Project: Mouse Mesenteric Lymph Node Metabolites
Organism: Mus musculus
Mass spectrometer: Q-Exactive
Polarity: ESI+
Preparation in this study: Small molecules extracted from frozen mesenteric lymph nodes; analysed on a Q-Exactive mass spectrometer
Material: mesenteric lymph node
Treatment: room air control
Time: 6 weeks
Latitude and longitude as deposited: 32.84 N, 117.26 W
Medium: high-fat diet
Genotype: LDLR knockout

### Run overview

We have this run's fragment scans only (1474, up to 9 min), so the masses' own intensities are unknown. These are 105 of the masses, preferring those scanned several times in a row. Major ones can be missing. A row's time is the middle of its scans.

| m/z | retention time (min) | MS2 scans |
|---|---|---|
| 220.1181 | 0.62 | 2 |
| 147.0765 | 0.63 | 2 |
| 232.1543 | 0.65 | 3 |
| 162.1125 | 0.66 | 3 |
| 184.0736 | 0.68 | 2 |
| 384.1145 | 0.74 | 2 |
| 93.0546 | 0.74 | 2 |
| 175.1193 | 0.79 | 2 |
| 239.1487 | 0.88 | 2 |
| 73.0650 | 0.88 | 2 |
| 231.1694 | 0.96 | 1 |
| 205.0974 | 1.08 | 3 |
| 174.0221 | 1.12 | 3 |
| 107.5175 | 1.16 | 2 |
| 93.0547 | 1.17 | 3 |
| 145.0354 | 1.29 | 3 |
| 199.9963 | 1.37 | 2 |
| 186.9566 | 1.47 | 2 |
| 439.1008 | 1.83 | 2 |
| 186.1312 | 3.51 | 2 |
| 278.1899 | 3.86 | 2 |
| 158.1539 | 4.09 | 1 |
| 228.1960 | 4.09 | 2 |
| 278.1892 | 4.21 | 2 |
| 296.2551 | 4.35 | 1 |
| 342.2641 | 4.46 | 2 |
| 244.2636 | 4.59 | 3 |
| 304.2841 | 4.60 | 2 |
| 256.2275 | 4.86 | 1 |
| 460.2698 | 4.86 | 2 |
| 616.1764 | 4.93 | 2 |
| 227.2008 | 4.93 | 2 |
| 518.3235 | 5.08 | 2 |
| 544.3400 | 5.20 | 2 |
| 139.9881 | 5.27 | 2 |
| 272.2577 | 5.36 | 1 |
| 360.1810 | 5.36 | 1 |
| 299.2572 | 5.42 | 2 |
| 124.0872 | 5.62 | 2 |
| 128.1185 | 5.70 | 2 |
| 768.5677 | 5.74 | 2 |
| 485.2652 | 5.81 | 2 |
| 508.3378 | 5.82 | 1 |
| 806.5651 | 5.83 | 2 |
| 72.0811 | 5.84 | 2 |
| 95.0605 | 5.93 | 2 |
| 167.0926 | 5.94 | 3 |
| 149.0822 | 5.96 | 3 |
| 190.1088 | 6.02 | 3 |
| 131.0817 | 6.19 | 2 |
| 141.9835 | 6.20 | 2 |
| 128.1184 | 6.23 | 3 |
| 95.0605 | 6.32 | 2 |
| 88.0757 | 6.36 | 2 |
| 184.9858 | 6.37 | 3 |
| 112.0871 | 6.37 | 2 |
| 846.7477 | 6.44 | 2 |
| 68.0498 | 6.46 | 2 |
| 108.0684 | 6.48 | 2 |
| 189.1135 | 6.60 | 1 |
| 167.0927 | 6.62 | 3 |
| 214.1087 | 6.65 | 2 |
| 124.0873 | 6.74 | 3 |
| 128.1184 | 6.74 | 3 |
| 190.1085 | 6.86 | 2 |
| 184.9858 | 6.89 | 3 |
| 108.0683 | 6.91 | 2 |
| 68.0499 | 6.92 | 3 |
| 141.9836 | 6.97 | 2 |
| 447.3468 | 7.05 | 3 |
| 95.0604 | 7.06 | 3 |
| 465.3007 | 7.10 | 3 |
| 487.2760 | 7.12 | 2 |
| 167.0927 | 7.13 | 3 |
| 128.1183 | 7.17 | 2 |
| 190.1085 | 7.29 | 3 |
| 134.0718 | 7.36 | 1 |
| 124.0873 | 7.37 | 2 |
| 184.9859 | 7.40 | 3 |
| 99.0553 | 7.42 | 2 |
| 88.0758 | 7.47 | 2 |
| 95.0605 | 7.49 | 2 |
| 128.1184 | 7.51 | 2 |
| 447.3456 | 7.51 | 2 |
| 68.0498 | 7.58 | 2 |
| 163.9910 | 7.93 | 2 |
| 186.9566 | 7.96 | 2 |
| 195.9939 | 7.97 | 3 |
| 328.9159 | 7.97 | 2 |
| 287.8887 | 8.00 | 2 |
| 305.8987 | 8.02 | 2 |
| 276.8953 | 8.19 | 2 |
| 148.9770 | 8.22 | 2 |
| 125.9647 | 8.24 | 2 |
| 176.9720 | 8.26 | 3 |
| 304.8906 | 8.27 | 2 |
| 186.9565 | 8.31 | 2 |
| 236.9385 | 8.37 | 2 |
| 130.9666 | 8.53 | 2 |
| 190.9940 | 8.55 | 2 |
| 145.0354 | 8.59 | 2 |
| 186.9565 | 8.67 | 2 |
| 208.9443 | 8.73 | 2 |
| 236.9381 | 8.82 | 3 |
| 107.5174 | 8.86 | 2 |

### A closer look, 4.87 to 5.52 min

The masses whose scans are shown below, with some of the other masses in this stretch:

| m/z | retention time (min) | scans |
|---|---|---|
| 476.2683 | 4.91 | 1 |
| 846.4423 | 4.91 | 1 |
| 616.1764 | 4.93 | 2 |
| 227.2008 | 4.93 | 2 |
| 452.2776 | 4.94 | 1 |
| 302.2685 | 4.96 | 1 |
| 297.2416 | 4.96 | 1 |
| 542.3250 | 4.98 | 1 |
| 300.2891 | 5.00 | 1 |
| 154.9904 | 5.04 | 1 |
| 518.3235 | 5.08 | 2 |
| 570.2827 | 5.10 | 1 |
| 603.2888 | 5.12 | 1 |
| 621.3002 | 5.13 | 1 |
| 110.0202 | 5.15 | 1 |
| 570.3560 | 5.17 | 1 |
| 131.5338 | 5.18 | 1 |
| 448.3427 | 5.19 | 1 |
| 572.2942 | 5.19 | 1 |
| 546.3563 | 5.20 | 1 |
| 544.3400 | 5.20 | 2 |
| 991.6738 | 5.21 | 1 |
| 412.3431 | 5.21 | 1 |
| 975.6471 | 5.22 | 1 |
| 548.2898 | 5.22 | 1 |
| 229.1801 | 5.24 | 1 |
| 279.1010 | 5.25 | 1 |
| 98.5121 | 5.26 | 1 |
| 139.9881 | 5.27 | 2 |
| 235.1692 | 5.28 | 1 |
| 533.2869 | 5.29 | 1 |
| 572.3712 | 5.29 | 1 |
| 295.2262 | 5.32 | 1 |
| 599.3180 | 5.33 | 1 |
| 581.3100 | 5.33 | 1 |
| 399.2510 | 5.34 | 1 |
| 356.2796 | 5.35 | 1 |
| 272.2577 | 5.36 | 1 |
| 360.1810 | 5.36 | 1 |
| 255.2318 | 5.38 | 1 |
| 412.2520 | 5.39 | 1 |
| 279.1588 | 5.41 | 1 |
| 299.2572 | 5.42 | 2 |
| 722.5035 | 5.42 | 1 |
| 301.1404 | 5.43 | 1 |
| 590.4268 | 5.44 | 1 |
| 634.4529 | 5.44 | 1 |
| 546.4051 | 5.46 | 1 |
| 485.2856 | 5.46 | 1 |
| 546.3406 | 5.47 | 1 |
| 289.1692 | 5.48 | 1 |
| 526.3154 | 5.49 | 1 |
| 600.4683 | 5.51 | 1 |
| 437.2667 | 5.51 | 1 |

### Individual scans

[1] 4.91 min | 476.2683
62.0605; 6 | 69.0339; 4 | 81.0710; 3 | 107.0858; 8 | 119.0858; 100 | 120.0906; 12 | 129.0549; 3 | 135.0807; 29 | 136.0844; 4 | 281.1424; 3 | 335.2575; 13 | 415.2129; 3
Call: Fragments with one fitting formula: 119.0858 C9H11+, 107.0858 C8H11+, 62.0605 C2H8NO+.

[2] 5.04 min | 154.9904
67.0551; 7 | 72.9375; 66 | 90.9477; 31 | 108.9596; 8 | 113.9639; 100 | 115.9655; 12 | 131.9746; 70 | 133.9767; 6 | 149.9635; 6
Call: Likely inorganic or metal-containing ion. Confidence 0.80.

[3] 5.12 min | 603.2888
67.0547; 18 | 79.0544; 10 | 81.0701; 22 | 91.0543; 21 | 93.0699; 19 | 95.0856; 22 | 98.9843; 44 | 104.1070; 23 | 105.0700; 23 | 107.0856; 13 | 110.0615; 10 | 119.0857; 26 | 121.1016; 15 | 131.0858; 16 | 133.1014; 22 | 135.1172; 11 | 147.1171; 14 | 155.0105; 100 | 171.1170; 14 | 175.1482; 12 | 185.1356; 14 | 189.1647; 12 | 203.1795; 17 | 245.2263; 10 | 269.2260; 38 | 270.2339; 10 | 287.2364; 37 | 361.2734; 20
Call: Tentative composition C29H48O11P+. Confidence 0.69.
Peak formulas, by exact mass: 361.2734 C23H37O3+; 287.2364 C20H31O+; 269.2260 C20H29+; 245.2263 C18H29+; 203.1795 C15H23+; 189.1647 C14H21+; 175.1482 C13H19+; 171.1170 C13H15+; 155.0105 C3H8O5P+; 147.1171 C11H15+; 135.1172 C10H15+; 133.1014 C10H13+; 131.0858 C10H11+; 121.1016 C9H13+; 119.0857 C9H11+; 107.0856 C8H11+; 105.0700 C8H9+; 98.9843 H4O4P+; 95.0856 C7H11+; 93.0699 C7H9+; 91.0543 C7H7+; 81.0701 C6H9+; 79.0544 C6H7+; 67.0547 C5H7+

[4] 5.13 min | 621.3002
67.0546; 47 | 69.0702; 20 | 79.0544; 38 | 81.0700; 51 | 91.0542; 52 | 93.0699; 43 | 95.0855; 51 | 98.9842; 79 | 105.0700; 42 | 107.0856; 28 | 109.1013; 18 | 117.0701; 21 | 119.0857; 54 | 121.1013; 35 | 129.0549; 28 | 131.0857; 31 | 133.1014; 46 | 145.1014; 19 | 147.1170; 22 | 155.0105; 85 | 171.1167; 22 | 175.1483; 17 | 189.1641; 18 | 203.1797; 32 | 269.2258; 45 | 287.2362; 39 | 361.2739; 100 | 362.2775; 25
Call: A weak lead: LPI 20:4, C29H49O12P, [M+H]+. Confidence 0.64.
Peak formulas, by exact mass: 361.2739 C23H37O3+; 287.2362 C20H31O+; 269.2258 C20H29+; 203.1797 C15H23+; 189.1641 C14H21+; 175.1483 C13H19+; 171.1167 C13H15+; 155.0105 C3H8O5P+; 147.1170 C11H15+; 145.1014 C11H13+; 133.1014 C10H13+; 131.0857 C10H11+; 129.0549 C6H9O3+; 121.1013 C9H13+; 119.0857 C9H11+; 117.0701 C9H9+; 109.1013 C8H13+; 107.0856 C8H11+; 105.0700 C8H9+; 98.9842 H4O4P+; 95.0855 C7H11+; 93.0699 C7H9+; 91.0542 C7H7+; 81.0700 C6H9+; 79.0544 C6H7+; 69.0702 C5H9+; 67.0546 C5H7+

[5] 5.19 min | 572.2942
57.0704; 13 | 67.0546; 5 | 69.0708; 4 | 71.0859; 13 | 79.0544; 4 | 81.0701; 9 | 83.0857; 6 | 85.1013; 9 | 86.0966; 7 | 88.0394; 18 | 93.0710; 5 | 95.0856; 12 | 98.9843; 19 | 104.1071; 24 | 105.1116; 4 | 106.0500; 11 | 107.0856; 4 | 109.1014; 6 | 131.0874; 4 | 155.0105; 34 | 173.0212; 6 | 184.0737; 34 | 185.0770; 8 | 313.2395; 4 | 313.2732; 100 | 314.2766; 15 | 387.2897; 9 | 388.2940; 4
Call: Fragments with one fitting formula: 109.1014 C8H13+, 106.0500 C3H8NO3+, 104.1071 C5H14NO+, 95.0856 C7H11+, 88.0394 C3H6NO2+, 86.0966 C5H12N+, 85.1013 C6H13+, 83.0857 C6H11+, 81.0701 C6H9+, 71.0859 C5H11+, 67.0546 C5H7+, 57.0704 C4H9+. Possible markers: 104.1071 (choline).

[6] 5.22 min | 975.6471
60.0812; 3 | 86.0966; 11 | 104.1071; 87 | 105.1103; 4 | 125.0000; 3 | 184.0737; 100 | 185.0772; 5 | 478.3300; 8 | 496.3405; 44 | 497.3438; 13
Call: Fragments with one fitting formula: 104.1071 C5H14NO+, 86.0966 C5H12N+. Possible markers: 104.1071 (choline).

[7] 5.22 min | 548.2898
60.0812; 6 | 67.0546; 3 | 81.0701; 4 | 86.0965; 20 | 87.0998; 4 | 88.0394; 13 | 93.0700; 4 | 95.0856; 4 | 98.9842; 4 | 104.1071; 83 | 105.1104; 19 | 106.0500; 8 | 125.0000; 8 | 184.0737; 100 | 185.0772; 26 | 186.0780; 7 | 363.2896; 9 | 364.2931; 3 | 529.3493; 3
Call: Fragments with one fitting formula: 106.0500 C3H8NO3+, 104.1071 C5H14NO+, 88.0394 C3H6NO2+, 86.0965 C5H12N+, 60.0812 C3H10N+. Possible markers: 104.1071 (choline).

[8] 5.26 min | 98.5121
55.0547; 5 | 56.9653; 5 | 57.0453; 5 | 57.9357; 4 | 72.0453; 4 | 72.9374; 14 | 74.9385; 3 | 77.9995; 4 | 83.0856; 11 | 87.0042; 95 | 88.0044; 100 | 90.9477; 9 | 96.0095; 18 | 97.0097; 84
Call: Unassigned.

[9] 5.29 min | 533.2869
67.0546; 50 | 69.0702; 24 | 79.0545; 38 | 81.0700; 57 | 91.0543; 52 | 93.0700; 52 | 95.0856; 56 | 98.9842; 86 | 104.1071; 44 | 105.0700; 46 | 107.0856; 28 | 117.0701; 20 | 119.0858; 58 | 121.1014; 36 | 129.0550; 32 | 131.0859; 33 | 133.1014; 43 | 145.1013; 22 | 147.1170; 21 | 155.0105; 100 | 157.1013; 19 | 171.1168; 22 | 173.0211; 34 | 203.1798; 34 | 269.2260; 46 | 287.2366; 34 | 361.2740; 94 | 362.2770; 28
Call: A weak lead: LPG 20:4, C26H45O9P, [M+H]+. Confidence 0.62.
Peak formulas, by exact mass: 361.2740 C23H37O3+ (loss of C3H9O6P); 287.2366 C20H31O+; 269.2260 C20H29+; 203.1798 C15H23+; 173.0211 C3H10O6P+; 171.1168 C13H15+; 157.1013 C12H13+; 155.0105 C3H8O5P+; 147.1170 C11H15+; 145.1013 C11H13+; 133.1014 C10H13+; 131.0859 C10H11+; 129.0550 C6H9O3+; 121.1014 C9H13+; 119.0858 C9H11+; 117.0701 C9H9+; 107.0856 C8H11+; 105.0700 C8H9+; 98.9842 H4O4P+; 95.0856 C7H11+; 93.0700 C7H9+; 91.0543 C7H7+; 81.0700 C6H9+; 79.0545 C6H7+; 69.0702 C5H9+; 67.0546 C5H7+

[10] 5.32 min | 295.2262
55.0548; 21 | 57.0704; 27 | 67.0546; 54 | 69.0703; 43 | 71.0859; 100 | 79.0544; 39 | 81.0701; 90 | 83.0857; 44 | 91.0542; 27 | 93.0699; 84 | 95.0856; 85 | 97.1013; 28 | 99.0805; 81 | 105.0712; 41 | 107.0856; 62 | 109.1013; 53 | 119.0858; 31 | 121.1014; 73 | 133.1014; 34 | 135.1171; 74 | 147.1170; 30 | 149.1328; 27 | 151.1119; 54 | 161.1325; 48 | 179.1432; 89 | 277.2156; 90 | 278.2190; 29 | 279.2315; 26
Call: C18H31O3+; most likely C18H30O3 as [M+H]+. No structure assigned. Confidence 0.96.
Peak formulas, by exact mass: 277.2156 C18H29O2+ (loss of H2O); 179.1432 C12H19O+ (loss of C6H12O2); 161.1325 C12H17+ (loss of C6H14O3); 151.1119 C10H15O+ (loss of C8H16O2); 149.1328 C11H17+ (loss of C7H14O3); 147.1170 C11H15+ (loss of C7H16O3); 135.1171 C10H15+ (loss of C8H16O3); 133.1014 C10H13+ (loss of C8H18O3); 121.1014 C9H13+ (loss of C9H18O3); 119.0858 C9H11+ (loss of C9H20O3); 109.1013 C8H13+ (loss of C10H18O3); 107.0856 C8H11+ (loss of C10H20O3); 105.0712 C8H9+ (loss of C10H22O3); 99.0805 C6H11O+ (loss of C12H20O2); 97.1013 C7H13+ (loss of C11H18O3); 95.0856 C7H11+; 93.0699 C7H9+; 91.0542 C7H7+; 83.0857 C6H11+; 81.0701 C6H9+; 79.0544 C6H7+; 71.0859 C5H11+; 69.0703 C5H9+; 67.0546 C5H7+; 57.0704 C4H9+; 55.0548 C4H7+

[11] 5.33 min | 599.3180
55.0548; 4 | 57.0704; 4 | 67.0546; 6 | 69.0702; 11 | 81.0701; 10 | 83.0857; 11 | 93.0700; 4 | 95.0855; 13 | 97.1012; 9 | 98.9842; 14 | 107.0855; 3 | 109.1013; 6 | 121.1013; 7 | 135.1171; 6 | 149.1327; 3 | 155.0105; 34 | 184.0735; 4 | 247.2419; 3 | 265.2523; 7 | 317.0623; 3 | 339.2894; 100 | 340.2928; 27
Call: [M+H]+ of LPI 18:1, C27H51O12P. Confidence 0.95.
Peak formulas, by exact mass: 339.2894 C21H39O3+; 265.2523 C18H33O+; 155.0105 C3H8O5P+; 135.1171 C10H15+; 121.1013 C9H13+; 109.1013 C8H13+; 98.9842 H4O4P+; 97.1012 C7H13+; 95.0855 C7H11+; 83.0857 C6H11+; 81.0701 C6H9+; 69.0702 C5H9+; 67.0546 C5H7+; 55.0548 C4H7+

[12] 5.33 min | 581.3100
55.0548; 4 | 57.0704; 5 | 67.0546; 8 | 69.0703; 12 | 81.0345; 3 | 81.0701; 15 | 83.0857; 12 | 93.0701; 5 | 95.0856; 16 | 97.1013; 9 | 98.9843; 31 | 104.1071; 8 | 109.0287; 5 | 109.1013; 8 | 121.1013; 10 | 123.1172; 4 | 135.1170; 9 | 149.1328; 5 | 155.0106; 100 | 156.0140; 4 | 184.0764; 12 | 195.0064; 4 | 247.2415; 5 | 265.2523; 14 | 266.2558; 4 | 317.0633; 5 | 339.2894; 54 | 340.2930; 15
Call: Appears at about the same time as scan 11, and together they fit one molecule, C27H51O12P, as [M+H]+ there and [M+H-H2O]+ here. A weak lead: LPI 18:1, C27H51O12P, [M+H-H2O]+. Confidence 0.53.
Peak formulas, by exact mass: 339.2894 C21H39O3+; 317.0633 C9H18O10P+; 265.2523 C18H33O+; 247.2415 C18H31+; 195.0064 C5H8O6P+; 155.0106 C3H8O5P+; 149.1328 C11H17+; 135.1170 C10H15+; 121.1013 C9H13+; 109.1013 C8H13+; 109.0287 C6H5O2+; 98.9843 H4O4P+; 97.1013 C7H13+; 95.0856 C7H11+; 93.0701 C7H9+; 83.0857 C6H11+; 81.0701 C6H9+; 69.0703 C5H9+; 67.0546 C5H7+; 57.0704 C4H9+; 55.0548 C4H7+

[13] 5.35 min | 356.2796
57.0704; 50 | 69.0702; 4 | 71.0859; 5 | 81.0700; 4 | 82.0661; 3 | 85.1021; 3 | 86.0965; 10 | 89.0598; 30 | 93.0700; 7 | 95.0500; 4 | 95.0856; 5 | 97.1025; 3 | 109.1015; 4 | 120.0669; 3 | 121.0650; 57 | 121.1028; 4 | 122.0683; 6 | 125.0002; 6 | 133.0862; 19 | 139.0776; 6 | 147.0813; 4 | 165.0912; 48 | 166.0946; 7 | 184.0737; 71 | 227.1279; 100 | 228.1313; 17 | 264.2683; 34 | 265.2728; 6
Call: Fragments with one fitting formula: 95.0856 C7H11+, 93.0700 C7H9+, 89.0598 C4H9O2+, 86.0965 C5H12N+, 71.0859 C5H11+, 57.0704 C4H9+. Possible markers: 89.0598 (polyethylene glycol unit).

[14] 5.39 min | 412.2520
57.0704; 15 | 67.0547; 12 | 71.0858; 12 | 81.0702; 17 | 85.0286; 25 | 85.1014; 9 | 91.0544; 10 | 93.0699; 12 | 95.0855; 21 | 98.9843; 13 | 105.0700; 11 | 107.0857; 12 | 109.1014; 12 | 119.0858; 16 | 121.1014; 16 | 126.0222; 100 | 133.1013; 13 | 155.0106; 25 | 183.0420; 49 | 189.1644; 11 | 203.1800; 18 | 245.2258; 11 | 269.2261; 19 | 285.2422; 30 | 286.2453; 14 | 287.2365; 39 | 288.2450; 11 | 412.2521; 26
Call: C22H38NO4S+; most likely C22H37NO4S as [M+H]+. No structure assigned. Confidence 0.74.
Peak formulas, by exact mass: 412.2521 C22H38NO4S+ precursor; 288.2450 C20H32O+•; 287.2365 C20H31O+ (loss of C2H7NO3S); 285.2422 C17H33O3+ (loss of C5H5NOS); 269.2261 C20H29+; 245.2258 C18H29+ (loss of C4H9NO4S); 203.1800 C15H23+; 189.1644 C14H21+; 133.1013 C10H13+; 126.0222 C2H8NO3S+; 121.1014 C9H13+; 119.0858 C9H11+; 109.1014 C8H13+; 107.0857 C8H11+; 105.0700 C8H9+; 95.0855 C7H11+; 93.0699 C7H9+; 91.0544 C7H7+; 85.1014 C6H13+; 85.0286 C4H5O2+; 81.0702 C6H9+; 71.0858 C5H11+; 67.0547 C5H7+; 57.0704 C4H9+

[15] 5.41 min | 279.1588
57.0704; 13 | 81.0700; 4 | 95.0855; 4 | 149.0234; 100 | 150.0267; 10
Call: Tentatively Dibutyl phthalate, CCCCOC(=O)c1ccccc1C(=O)OCCCC or a related isomer (C16H22O4, [M+H]+). Confidence 0.67. Class: Benzene and substituted derivatives.
Peak formulas, by exact mass: 149.0234 C8H5O3+ (loss of C8H18O); 57.0704 C4H9+

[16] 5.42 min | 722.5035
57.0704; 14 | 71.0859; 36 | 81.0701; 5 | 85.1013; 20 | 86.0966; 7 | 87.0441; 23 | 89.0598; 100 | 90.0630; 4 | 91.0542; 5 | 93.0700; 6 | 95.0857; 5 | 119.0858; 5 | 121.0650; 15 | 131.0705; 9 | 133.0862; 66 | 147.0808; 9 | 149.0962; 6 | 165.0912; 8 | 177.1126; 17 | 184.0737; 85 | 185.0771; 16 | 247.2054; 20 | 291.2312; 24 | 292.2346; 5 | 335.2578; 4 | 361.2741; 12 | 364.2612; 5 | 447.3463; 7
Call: Fragments with one fitting formula: 119.0858 C9H11+, 93.0700 C7H9+, 89.0598 C4H9O2+, 87.0441 C4H7O2+, 86.0966 C5H12N+, 85.1013 C6H13+, 71.0859 C5H11+, 57.0704 C4H9+. Possible markers: 89.0598 (polyethylene glycol unit).

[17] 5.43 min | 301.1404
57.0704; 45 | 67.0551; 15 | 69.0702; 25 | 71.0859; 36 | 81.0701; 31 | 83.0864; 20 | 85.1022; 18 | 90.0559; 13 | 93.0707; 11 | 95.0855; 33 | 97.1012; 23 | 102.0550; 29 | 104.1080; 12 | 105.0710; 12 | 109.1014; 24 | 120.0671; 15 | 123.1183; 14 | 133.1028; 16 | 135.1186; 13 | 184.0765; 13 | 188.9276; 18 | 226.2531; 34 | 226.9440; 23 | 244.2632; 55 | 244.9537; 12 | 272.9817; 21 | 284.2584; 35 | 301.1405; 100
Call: Comes out with scan 15, and the two masses fit one molecule, C16H22O4, as [M+H]+ there and [M+Na]+ here. That would make the ion C16H22NaO4+.

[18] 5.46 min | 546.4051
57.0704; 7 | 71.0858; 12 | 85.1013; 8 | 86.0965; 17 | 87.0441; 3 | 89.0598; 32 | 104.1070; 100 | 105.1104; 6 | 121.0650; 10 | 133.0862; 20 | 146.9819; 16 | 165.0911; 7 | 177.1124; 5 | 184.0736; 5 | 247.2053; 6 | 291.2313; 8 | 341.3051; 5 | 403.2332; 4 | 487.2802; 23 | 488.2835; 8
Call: Tentative composition C29H56NO8+. Confidence 0.76.
Peak formulas, by exact mass: 341.3051 C21H41O3+; 291.2313 C19H31O2+; 247.2053 C17H27O+; 165.0911 C10H13O2+; 121.0650 C8H9O+; 85.1013 C6H13+; 71.0858 C5H11+; 57.0704 C4H9+

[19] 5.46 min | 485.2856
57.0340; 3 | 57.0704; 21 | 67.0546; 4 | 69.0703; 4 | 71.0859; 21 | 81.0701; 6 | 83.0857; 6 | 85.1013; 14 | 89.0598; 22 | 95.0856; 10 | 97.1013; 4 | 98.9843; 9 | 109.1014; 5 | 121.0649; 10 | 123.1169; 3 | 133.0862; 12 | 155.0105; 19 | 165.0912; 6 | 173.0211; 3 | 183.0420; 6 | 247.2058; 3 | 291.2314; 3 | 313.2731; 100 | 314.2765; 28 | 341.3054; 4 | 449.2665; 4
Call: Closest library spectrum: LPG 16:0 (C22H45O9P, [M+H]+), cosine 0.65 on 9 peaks; too weak to name it. Candidate ion formulas, none certain: C22H46O9P+ 0.17. Fragments with one fitting formula: 109.1014 C8H13+, 95.0856 C7H11+, 89.0598 C4H9O2+, 85.1013 C6H13+, 83.0857 C6H11+, 81.0701 C6H9+, 71.0859 C5H11+, 57.0704 C4H9+. Possible markers: 89.0598 (polyethylene glycol unit).

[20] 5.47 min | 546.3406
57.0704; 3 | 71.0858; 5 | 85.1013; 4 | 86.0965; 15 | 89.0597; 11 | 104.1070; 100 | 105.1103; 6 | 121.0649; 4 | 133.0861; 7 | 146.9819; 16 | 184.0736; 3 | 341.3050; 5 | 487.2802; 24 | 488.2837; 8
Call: Fragments with one fitting formula: 104.1070 C5H14NO+, 89.0597 C4H9O2+, 86.0965 C5H12N+, 71.0858 C5H11+. Possible markers: 104.1070 (choline).

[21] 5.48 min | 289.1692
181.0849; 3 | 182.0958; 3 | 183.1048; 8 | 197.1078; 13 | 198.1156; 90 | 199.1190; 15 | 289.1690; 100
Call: Tentatively DTPD, Cc1ccccc1Nc1ccc(Nc2ccccc2C)cc1 (C20H20N2, [M+H]+). Confidence 0.68.
Ranked candidates for C20H20N2 [M+H]+: DTPD, Cc1ccccc1Nc1ccc(Nc2ccccc2C)cc1: 0.68; 1-N,4-N-bis(4-methylphenyl)benzene-1,4-diamine, Cc1ccc(Nc2ccc(Nc3ccc(C)cc3)cc2)cc1: 0.08; 1-N,4-N-bis(3-methylphenyl)benzene-1,4-diamine, Cc1cccc(Nc2ccc(Nc3cccc(C)c3)cc2)c1: 0.03; none of these: 0.21
Peak formulas, by exact mass: 289.1690 C20H21N2+ precursor; 198.1156 C13H14N2+•; 197.1078 C13H13N2+ (loss of C7H8)

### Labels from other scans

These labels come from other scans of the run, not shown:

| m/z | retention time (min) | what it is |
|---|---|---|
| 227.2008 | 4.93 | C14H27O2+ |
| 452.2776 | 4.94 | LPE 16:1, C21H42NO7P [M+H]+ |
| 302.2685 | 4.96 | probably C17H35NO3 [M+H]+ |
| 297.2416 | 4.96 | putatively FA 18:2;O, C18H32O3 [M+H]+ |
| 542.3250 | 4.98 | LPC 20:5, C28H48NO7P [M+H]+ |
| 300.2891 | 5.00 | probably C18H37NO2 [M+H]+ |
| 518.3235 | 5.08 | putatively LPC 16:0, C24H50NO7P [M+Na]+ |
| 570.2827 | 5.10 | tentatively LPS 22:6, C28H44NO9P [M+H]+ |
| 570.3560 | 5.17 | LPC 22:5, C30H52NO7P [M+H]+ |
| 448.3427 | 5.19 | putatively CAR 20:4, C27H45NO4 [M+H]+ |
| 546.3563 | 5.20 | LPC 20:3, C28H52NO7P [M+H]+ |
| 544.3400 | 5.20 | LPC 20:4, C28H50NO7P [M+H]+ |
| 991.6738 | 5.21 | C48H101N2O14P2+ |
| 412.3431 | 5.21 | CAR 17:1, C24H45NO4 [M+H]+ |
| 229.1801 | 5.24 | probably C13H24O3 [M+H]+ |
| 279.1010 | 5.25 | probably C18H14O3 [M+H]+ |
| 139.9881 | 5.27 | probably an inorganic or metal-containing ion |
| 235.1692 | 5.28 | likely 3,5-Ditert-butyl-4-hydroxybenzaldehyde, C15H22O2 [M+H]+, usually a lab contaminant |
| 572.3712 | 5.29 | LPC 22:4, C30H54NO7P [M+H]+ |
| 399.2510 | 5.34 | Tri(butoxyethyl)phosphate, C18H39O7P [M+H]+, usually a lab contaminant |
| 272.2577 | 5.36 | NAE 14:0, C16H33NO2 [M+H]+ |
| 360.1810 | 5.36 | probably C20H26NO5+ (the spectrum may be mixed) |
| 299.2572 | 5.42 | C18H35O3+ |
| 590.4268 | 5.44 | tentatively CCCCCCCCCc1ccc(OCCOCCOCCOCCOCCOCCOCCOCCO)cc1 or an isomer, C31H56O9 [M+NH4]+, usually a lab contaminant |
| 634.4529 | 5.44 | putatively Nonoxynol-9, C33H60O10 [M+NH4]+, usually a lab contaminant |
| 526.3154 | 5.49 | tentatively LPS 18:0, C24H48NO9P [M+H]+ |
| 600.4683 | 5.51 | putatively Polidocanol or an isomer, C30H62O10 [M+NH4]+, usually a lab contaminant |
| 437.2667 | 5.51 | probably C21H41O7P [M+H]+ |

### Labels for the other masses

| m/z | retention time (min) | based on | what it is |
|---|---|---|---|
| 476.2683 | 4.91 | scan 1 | unassigned |
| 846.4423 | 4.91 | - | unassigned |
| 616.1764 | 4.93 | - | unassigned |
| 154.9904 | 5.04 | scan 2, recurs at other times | probably an inorganic or metal-containing ion (perhaps background, or a peak's tail) |
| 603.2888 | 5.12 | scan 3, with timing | probably [M+H-H2O]+ of the molecule that gives 621.3002 (tentatively LPI 20:4) |
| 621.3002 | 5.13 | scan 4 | tentatively LPI 20:4, C29H49O12P [M+H]+ |
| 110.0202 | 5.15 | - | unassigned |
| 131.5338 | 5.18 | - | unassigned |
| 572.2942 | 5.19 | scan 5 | unassigned |
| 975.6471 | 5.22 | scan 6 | unassigned |
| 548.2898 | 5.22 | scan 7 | unassigned |
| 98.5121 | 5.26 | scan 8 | unassigned |
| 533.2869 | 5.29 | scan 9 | tentatively LPG 20:4, C26H45O9P [M+H]+ |
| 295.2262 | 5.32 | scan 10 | probably C18H30O3 [M+H]+ |
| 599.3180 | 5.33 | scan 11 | LPI 18:1, C27H51O12P [M+H]+ |
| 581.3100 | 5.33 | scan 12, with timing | probably [M+H-H2O]+ of the molecule that gives 599.3180 (LPI 18:1) |
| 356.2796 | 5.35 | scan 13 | unassigned |
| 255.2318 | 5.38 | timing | probably [M+H-NH3]+ of the molecule that gives 272.2577 (NAE 14:0) |
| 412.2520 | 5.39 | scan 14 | probably C22H37NO4S [M+H]+ |
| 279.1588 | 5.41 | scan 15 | tentatively Dibutyl phthalate or an isomer, C16H22O4 [M+H]+, usually a lab contaminant |
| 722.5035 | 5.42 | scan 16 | unassigned |
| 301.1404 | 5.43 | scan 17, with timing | probably [M+Na]+ of the molecule that gives 279.1588 (tentatively Dibutyl phthalate or an isomer), usually a lab contaminant |
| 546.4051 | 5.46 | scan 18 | tentatively C29H56NO8+ |
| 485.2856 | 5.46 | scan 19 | unassigned |
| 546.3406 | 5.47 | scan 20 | unassigned |
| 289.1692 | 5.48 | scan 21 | tentatively DTPD, C20H20N2 [M+H]+, usually a lab contaminant |

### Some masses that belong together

- At 5.13 min, 2 masses probably come from one molecule, tentatively LPI 20:4 (C29H49O12P): 621.3002 [M+H]+ and 603.2888 [M+H-H2O]+.
- At 5.33 min, 2 masses probably come from one molecule, LPI 18:1 (C27H51O12P): 599.3180 [M+H]+ and 581.3100 [M+H-H2O]+.
- At 5.36 min, 2 masses probably come from one molecule, NAE 14:0 (C16H33NO2): 272.2577 [M+H]+ and 255.2318 [M+H-NH3]+.
- At 5.41 min, 2 masses probably come from one molecule, tentatively Dibutyl phthalate or an isomer (C16H22O4), usually a lab contaminant: 279.1588 [M+H]+ and 301.1404 [M+Na]+.